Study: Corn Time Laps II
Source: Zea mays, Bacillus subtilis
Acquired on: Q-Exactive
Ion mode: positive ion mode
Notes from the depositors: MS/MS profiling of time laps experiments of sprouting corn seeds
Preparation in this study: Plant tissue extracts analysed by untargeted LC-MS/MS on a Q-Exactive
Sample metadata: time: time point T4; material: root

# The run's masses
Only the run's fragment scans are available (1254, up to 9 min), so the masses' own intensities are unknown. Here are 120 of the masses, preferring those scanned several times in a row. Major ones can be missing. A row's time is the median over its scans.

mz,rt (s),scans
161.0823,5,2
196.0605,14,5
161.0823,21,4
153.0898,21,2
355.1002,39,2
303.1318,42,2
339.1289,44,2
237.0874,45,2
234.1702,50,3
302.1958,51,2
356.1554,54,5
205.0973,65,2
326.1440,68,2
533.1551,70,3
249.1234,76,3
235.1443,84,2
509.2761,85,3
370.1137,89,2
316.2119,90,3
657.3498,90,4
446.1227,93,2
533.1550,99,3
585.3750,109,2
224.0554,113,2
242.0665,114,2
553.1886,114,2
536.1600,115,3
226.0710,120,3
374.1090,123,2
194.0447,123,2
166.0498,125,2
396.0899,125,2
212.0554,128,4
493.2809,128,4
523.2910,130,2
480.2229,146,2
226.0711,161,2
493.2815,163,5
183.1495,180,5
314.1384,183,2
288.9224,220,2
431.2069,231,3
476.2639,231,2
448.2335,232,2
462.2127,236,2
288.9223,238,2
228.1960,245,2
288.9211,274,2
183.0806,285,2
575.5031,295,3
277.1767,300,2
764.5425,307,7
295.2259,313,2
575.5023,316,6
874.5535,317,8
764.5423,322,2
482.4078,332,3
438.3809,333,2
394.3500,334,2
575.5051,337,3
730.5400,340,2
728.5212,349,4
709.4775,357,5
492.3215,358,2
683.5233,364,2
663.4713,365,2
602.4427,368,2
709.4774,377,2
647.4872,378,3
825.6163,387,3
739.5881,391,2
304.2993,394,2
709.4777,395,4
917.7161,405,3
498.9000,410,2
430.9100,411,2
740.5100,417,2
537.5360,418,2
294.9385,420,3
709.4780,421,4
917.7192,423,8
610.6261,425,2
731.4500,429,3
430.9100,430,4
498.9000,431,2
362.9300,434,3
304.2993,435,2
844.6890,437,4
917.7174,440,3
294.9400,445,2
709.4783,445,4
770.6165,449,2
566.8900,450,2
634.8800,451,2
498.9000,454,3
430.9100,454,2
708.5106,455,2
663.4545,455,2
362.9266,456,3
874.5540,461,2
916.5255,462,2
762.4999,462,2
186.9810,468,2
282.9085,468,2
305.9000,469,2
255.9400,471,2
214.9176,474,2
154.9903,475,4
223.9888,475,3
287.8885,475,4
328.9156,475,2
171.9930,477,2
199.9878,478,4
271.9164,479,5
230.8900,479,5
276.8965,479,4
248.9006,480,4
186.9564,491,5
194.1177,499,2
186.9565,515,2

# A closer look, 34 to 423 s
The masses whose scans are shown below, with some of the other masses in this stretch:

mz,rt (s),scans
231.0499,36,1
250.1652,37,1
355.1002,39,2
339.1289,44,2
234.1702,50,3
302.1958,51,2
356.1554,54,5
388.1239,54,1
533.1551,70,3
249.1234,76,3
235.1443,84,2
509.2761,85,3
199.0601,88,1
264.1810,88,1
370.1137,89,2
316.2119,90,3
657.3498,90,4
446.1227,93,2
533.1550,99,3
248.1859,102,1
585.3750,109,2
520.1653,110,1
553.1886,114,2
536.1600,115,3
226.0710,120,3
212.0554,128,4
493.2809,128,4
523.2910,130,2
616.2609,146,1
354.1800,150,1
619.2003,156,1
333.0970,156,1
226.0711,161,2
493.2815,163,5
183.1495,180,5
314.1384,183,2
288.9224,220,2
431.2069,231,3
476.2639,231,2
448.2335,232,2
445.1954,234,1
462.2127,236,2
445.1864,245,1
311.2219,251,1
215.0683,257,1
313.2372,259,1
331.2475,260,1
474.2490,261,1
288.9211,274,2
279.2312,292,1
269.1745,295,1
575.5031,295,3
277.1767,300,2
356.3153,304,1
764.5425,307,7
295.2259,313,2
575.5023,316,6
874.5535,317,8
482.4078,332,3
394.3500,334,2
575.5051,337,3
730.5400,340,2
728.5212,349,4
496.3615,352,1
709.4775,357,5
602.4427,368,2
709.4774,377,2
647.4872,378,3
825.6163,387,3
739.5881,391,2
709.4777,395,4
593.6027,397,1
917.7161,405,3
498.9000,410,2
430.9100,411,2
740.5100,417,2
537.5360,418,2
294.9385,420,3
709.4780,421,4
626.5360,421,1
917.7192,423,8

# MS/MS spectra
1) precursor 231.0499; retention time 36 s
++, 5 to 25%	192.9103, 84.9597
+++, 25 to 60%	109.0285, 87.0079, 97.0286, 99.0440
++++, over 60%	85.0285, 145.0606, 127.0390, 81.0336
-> Ion formula C9H11O7+; adduct and structure open.

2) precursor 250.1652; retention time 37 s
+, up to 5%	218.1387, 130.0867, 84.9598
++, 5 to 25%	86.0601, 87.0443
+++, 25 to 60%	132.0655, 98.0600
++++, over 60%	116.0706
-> Ion formula probably C11H24NO5+.
Chance of each structure for C11H23NO5 [M+H]+:
  0.24 1,4,7,10,13-pentaoxacyclopentadec-2-ylmethanamine, NCC1COCCOCCOCCOCCO1
  0.07 CC(CO)OCC(C)OCC(O)CC(=O)CN
  0.69 none of these

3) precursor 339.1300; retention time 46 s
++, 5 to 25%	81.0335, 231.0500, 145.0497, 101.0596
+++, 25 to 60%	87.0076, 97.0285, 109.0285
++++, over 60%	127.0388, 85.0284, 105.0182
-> Likely formula C13H22O10 ([M+H]+, ion C13H23O10+).

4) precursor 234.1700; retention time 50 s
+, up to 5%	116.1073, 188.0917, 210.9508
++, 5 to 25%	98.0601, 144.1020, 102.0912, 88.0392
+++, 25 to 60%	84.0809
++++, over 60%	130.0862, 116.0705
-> Fragments: 144.1020 C7H14NO2+, 130.0862 C6H12NO2+, 116.0705 C5H10NO2+, 102.0912 C5H12NO+, 98.0601 C5H8NO+, 84.0809 C5H10N+. Likely formula C11H23NO4 ([M+H]+, ion C11H24NO4+). Likely class: Carboxylic acids and derivatives.

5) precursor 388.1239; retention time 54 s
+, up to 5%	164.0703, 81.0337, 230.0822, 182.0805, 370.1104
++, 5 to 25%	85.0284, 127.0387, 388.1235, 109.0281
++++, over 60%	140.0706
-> Peaks explained: 140.0706 C7H10NO2+, 85.0284 C4H5O2+. Ion formula C16H22NO10+; adduct and structure open.

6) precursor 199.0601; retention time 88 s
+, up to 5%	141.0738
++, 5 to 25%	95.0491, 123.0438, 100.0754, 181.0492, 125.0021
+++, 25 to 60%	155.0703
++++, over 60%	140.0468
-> Losses: H2O (water) to 181.0492, CO2 (carbon dioxide) to 155.0703. Neutral formula C9H10O5 ([M+H]+); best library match Syringic acid, SMILES COc1cc(C(=O)O)cc(OC)c1O.

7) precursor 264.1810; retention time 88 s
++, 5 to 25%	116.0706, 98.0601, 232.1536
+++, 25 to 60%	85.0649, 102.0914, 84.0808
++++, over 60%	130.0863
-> Fragments: 130.0863 C6H12NO2+, 102.0914 C5H12NO+, 85.0649 C5H9O+, 84.0808 C5H10N+. Ion formula probably C12H26NO5+.

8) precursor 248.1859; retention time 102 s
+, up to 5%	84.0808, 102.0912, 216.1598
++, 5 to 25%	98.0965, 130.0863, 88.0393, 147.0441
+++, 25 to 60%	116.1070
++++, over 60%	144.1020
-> Peaks explained: 144.1020 C7H14NO2+, 130.0863 C6H12NO2+, 116.1070 C6H14NO+, 98.0965 C6H12N+, 88.0393 C3H6NO2+, 84.0808 C5H10N+. Likely formula C12H25NO4 ([M+H]+, ion C12H26NO4+).

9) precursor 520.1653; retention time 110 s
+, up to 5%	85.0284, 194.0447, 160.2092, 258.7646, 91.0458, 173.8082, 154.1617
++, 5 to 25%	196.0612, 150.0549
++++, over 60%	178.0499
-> Assigned product ions: 196.0612 C9H10NO4+, 178.0499 C9H8NO3+, 150.0549 C8H8NO2+. Ion formula C21H30NO14+; adduct and structure open.

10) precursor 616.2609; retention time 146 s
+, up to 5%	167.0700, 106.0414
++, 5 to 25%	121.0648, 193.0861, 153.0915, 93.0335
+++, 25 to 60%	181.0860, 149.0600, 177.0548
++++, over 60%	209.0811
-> [M+NH4]+ of C28H38O14; a weak lead is COc1cc(C=CCO)cc(OC)c1OC(CO)C(O)c1cc(OC)c(OC2OC(CO)C(O)C(O)C2O)c(OC)c1 or something close to it. Likely class: Lignan glycosides.
Chance of each structure for C28H38O14 [M+NH4]+:
  0.11 COc1cc(C=CCO)cc(OC)c1OC(CO)C(O)c1cc(OC)c(OC2OC(CO)C(O)C(O)C2O)c(OC)c1
  0.09 COc1cc(C(O)C(COC2OC(CO)C(O)C(O)C2O)Oc2c(OC)cc(C=CCO)cc2OC)cc(OC)c1O
  0.04 COc1cc(C(O)C(CO)Oc2c(OC)cc(C=CCOC3OC(CO)C(O)C(O)C3O)cc2OC)cc(OC)c1O
  0.03 COc1cc(C(O)C(COC2C(O)OC(CO)C(O)C2O)Oc2c(OC)cc(C=CCO)cc2OC)cc(OC)c1O
  0.73 none of these

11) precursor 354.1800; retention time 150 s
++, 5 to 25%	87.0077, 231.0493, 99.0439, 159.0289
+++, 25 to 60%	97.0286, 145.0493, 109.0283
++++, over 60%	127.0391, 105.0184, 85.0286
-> Fragments with one fitting formula: 105.0184 C3H5O4+, 87.0077 C3H3O3+, 85.0286 C4H5O2+.

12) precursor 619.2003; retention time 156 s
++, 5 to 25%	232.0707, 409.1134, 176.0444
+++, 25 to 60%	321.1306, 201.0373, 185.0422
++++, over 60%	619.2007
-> Assigned ions: 409.1134 C19H21O10+, 321.1306 C15H22NaO6+, 201.0373 C6H10NaO6+, 185.0422 C6H10NaO5+. Likely formula C28H36O14 ([M+Na]+, ion C28H36NaO14+).
Chance of each structure for C28H36O14 [M+Na]+:
  0.12 COc1cc(C=CCO)cc(OC)c1OC(CO)C(=O)c1cc(OC)c(OC2OC(CO)C(O)C(O)C2O)c(OC)c1 (in silico)
  0.88 none of these

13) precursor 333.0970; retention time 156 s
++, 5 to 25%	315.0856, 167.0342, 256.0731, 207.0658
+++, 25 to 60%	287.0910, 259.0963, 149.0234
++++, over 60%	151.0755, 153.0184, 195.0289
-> Fragments: 153.0184 C7H5O4+, 151.0755 C9H11O2+. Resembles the [M+H]+ spectrum of a known compound (COc1cc(OC)c2c(c1)OC(c1ccc(OC)c(OC)c1)C(=O)C2O, m/z 361.1282); the precursor differs by -C2H4. Formula C17H16O7, [M+H]+. Treat the relationship as a lead only.

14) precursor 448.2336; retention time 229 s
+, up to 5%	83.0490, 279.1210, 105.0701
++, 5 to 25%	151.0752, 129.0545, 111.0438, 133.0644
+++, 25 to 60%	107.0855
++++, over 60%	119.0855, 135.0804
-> Level 3: related to the [M+NH4]+ ion of Eplerenone, COC(=O)C1C=C2CC(=O)CCC2(C)C23OC2CC2(C)C(CCC24CCC(=O)O4)C13, with +O (+15.9949 Da). Formula C24H30O7, [M+NH4]+. Likely change: an extra oxygen (hydroxylated or oxidized form). The formula is firmer than the structure.

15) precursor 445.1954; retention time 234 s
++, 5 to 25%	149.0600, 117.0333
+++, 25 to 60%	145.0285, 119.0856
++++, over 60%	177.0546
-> Fragments with one fitting formula: 119.0856 C9H11+. Formula candidates: C23H29N2O7+ 0.11.

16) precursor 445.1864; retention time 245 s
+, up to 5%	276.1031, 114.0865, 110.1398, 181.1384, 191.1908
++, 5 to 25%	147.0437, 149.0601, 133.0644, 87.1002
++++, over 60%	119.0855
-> Assigned product ions: 149.0601 C9H9O2+, 147.0437 C9H7O2+, 119.0855 C9H11+. Ion formula C24H29O8+; adduct and structure open.

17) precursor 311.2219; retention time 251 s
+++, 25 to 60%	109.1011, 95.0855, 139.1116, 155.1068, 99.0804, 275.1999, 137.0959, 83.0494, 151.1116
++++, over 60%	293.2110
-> Ion formula C18H31O4+; adduct and structure open.

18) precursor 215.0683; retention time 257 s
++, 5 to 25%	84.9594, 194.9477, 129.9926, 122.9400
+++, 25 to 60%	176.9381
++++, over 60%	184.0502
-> Ion formula C11H12NaO3+; adduct and structure open. This ion alone may not settle the call.

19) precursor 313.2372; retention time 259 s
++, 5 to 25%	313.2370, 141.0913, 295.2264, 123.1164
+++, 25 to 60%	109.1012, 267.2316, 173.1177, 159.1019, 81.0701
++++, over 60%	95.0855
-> Fragments: 267.2316 C17H31O2+, 173.1177 C9H17O3+, 109.1012 C8H13+, 95.0855 C7H11+. Ion formula C18H33O4+; adduct and structure open.

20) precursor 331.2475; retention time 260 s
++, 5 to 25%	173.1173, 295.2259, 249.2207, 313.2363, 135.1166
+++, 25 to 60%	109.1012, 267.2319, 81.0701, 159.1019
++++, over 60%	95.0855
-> Fragment formulas: 109.1012 C8H13+, 95.0855 C7H11+. Likely formula C18H34O5 ([M+H]+, ion C18H35O5+).

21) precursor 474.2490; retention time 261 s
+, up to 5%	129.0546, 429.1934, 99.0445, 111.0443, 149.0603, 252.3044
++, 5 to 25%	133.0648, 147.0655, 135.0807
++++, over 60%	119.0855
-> Assigned ions: 135.0807 C9H11O+, 133.0648 C9H9O+, 129.0546 C6H9O3+, 119.0855 C9H11+. Ion C25H33N5NaO3+; neutral C25H33N5O3, RDBE 12; structure open.

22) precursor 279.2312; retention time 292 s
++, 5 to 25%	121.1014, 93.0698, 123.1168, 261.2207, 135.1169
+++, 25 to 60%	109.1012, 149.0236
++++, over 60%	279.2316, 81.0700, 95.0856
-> Ion formula C18H31O2+; adduct and structure open.

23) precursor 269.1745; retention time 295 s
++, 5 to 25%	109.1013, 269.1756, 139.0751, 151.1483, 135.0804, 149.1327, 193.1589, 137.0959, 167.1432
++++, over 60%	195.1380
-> Peaks explained: 195.1380 C12H19O2+, 109.1013 C8H13+. Likely formula C15H24O4 ([M+H]+, ion C15H25O4+).

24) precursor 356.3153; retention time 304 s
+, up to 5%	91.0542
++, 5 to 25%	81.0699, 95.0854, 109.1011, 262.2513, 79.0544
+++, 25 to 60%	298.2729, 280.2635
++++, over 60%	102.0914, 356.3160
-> Ion formula probably C21H42NO3+.

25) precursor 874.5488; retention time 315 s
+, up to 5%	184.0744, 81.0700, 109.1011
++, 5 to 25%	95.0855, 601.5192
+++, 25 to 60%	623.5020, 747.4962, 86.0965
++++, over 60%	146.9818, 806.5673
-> Fragments with one fitting formula: 95.0855 C7H11+, 86.0965 C5H12N+.

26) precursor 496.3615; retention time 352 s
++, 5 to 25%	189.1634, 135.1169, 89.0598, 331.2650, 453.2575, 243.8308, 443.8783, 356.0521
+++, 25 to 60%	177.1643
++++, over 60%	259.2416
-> Assigned product ions: 259.2416 C19H31+, 189.1634 C14H21+, 177.1643 C13H21+. Likely formula C28H46O6 ([M+NH4]+, ion C28H50NO6+). Likely class: Prenol lipids.

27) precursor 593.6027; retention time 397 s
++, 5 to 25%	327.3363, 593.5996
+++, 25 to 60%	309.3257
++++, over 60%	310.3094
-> [M+H]+ of C38H76N2O2; probably CCCCCCCCCCCCCCCCCC(=O)NCCNC(=O)CCCCCCCCCCCCCCCCC or a near isomer. Likely class: Fatty Acyls.

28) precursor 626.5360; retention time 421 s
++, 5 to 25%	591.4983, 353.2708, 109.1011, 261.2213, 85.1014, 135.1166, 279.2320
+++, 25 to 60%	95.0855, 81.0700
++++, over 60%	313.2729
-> Ion formula probably C37H72NO6+.

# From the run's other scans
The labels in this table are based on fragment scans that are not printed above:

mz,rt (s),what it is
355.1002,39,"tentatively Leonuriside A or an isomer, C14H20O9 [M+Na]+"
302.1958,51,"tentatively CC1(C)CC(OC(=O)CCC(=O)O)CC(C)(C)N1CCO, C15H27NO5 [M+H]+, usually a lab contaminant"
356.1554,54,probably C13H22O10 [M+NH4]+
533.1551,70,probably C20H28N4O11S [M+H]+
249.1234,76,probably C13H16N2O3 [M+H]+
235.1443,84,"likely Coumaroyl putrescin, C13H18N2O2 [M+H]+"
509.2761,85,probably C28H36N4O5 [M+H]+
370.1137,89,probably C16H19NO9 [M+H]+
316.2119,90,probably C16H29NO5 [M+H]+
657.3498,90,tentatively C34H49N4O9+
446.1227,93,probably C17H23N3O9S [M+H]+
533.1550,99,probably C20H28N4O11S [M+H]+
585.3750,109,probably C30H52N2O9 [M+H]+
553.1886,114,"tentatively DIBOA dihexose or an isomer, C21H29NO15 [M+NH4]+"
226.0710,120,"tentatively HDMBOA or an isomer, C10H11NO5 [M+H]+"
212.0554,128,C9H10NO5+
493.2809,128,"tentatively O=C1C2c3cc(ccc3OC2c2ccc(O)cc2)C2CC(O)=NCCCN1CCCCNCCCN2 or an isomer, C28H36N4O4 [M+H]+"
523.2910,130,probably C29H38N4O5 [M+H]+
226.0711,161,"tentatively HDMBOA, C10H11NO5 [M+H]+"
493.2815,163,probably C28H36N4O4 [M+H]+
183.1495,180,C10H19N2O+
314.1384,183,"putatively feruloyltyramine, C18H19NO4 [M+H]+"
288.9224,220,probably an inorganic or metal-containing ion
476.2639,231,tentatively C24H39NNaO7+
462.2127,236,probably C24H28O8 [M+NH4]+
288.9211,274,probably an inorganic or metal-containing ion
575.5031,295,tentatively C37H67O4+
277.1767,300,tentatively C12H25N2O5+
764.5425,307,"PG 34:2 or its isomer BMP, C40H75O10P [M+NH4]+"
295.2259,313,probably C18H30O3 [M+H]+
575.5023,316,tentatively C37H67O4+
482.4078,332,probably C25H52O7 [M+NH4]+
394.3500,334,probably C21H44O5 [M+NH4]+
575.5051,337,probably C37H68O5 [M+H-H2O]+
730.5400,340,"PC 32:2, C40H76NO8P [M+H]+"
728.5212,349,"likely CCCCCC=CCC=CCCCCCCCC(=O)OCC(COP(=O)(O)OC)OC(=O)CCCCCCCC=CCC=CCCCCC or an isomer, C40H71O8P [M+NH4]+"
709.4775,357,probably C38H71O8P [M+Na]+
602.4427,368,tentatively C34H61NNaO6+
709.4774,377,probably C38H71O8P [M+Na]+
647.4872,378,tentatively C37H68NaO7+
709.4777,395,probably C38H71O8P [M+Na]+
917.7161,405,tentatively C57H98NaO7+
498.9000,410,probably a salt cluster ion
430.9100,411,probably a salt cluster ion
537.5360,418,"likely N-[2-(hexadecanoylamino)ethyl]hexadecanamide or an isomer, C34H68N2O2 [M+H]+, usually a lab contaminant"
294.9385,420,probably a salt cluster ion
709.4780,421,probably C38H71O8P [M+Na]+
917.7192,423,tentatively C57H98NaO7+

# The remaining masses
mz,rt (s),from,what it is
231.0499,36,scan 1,C9H11O7+
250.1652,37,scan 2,tentatively C11H24NO5+
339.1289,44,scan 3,probably C13H22O10 [M+H]+
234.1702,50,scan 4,probably C11H23NO4 [M+H]+
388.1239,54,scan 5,C16H22NO10+
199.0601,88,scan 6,"putatively Syringic acid, C9H10O5 [M+H]+"
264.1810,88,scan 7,tentatively C12H26NO5+
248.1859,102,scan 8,probably C12H25NO4 [M+H]+
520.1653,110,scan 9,C21H30NO14+
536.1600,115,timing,probably [M+H]+ of the molecule that gives 553.1886 (tentatively DIBOA dihexose or an isomer)
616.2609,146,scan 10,"tentatively COc1cc(C=CCO)cc(OC)c1OC(CO)C(O)c1cc(OC)c(OC2OC(CO)C(O)C(O)C2O)c(OC)c1 or an isomer, C28H38O14 [M+NH4]+"
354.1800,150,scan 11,unknown
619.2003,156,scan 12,probably C28H36O14 [M+Na]+
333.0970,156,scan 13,probably C17H16O7 [M+H]+
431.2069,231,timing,probably [M+H]+ of the molecule that gives 448.2335 (C24H30O7)
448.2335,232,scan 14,probably C24H30O7 [M+NH4]+
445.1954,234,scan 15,unknown
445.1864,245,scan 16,C24H29O8+
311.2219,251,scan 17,C18H31O4+
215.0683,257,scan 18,probably C11H12NaO3+
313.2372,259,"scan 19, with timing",probably [M+H-H2O]+ of the molecule that gives 331.2475 (C18H34O5)
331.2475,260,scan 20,probably C18H34O5 [M+H]+
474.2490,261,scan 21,C25H33N5NaO3+
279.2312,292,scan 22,C18H31O2+
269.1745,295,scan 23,probably C15H24O4 [M+H]+
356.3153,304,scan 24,tentatively C21H42NO3+
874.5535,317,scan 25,unknown
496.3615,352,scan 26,probably C28H46O6 [M+NH4]+
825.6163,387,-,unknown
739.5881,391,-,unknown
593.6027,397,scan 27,"likely CCCCCCCCCCCCCCCCCC(=O)NCCNC(=O)CCCCCCCCCCCCCCCCC or an isomer, C38H76N2O2 [M+H]+, usually a lab contaminant"
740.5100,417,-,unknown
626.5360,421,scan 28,tentatively C37H72NO6+

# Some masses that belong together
- At 114 s, 2 masses probably come from one molecule, tentatively DIBOA dihexose or an isomer (C21H29NO15): 553.1886 [M+NH4]+ and 536.1600 [M+H]+.
- At 232 s, 2 masses probably come from one molecule, C24H30O7: 448.2335 [M+NH4]+ and 431.2069 [M+H]+.
- At 260 s, 2 masses probably come from one molecule, C18H34O5: 331.2475 [M+H]+ and 313.2372 [M+H-H2O]+.